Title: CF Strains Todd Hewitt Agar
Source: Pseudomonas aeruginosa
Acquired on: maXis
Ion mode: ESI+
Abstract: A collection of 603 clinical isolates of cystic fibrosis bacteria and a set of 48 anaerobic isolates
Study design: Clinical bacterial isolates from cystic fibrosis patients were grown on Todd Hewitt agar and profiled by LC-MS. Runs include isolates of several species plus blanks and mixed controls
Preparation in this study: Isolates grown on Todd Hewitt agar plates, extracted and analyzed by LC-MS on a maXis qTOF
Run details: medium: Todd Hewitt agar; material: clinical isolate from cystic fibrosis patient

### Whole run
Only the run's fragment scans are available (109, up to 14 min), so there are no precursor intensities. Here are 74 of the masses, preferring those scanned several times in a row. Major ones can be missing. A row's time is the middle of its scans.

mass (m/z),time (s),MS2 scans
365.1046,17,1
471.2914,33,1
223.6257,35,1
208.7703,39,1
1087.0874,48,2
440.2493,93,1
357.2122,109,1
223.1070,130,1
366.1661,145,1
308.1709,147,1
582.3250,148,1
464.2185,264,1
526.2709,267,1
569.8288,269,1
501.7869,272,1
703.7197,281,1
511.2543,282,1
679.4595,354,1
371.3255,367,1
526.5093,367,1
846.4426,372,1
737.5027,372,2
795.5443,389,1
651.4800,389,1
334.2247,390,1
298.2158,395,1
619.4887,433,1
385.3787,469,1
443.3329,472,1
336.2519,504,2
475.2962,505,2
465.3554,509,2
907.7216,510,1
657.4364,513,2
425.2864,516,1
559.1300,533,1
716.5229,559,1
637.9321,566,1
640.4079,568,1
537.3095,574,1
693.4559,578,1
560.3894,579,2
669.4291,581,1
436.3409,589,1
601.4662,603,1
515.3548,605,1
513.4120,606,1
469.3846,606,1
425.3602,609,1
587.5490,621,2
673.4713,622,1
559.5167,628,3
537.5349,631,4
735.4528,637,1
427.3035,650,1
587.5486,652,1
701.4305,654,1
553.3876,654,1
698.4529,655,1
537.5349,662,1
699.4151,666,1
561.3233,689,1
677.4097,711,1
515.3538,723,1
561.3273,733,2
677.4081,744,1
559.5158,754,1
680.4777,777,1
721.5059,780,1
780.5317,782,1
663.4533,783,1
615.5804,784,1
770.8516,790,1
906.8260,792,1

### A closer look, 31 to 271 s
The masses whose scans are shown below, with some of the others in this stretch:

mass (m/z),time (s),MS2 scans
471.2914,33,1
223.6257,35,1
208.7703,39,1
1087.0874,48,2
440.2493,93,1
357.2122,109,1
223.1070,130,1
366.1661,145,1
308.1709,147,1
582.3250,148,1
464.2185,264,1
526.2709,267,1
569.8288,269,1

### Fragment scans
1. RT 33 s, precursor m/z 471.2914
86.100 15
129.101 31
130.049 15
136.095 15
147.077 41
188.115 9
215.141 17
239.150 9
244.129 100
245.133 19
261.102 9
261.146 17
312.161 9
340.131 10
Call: Ion C21H39N6O6+, likely [M+H]+ of C21H38N6O6; structure open. This scan alone may not settle the call. Confidence 0.89.
Peaks:
  244.129 = C10H18N3O4+
  215.141 = C15H19O+
  147.077 = C5H11N2O3+
  130.049 = C5H8NO3+
  129.101 = C6H13N2O+
Candidates for C21H38N6O6 [M+H]+, with the chance of each:
  CC(C)C(NC(=O)C(N)CCCCN)C(=O)N1CCCC1C(=O)NC(CCC(N)=O)C(=O)O (in silico), p=0.14
  not listed, p=0.86

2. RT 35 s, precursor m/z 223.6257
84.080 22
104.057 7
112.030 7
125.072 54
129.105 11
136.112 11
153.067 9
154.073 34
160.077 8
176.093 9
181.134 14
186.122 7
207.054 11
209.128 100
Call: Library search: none. No formula scored well.

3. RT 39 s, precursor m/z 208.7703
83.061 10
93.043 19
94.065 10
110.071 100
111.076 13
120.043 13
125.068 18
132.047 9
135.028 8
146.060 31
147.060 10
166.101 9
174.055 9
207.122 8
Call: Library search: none. No formula scored well.

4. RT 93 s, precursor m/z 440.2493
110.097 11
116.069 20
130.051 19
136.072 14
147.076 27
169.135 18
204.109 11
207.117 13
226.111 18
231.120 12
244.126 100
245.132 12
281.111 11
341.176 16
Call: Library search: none. No formula scored well. Fragments with one fitting formula: 116.069 C5H10NO2+, 110.097 C7H12N+.

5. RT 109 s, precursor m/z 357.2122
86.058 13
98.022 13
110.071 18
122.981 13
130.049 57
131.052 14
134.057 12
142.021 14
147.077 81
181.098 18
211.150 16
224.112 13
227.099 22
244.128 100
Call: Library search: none. No formula scored well. Fragments with one fitting formula: 130.049 C5H8NO3+.

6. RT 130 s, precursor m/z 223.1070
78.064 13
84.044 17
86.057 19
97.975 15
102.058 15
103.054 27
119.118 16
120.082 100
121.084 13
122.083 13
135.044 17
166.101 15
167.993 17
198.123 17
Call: Tentative composition C11H15N2O3+. Much of the strong signal is not assigned to this ion.

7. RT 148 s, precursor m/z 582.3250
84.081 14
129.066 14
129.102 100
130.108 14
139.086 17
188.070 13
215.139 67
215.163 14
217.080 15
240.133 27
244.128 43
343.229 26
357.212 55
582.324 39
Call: Ion C26H44N7O8+, likely [M+H]+ of C26H43N7O8; structure open. This scan alone may not settle the call. Confidence 0.87.
Peaks:
  582.324 = precursor
  357.212 = C16H29N4O5+
  343.229 = C11H31N6O6+
  244.128 = C10H18N3O4+
  240.133 = C11H18N3O3+
  215.163 = C12H23O3+
  215.139 = C10H19N2O3+
  188.070 = C11H10NO2+
  139.086 = C7H11N2O+
  129.102 = C6H13N2O+
  129.066 = C5H9N2O2+
  84.081 = C5H10N+

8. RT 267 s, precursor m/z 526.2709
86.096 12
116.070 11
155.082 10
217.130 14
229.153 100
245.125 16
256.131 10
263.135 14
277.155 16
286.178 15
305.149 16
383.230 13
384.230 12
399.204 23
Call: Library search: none. No formula scored well. Fragments with one fitting formula: 116.070 C5H10NO2+, 86.096 C5H12N+.

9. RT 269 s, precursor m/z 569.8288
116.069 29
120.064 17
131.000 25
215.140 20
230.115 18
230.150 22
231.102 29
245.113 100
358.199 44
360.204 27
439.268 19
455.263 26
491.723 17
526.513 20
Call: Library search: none. No formula scored well. Fragments with one fitting formula: 120.064 C4H10NO3+, 116.069 C5H10NO2+.

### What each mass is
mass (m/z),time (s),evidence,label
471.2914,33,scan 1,probably C21H38N6O6 [M+H]+
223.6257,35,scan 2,not assigned
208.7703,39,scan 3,not assigned
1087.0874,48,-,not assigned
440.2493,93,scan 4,not assigned
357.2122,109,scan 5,not assigned
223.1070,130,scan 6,tentatively C11H15N2O3+ (the spectrum may be mixed)
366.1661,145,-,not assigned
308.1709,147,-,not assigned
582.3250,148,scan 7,probably C26H43N7O8 [M+H]+
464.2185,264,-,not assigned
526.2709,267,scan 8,not assigned
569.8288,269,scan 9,not assigned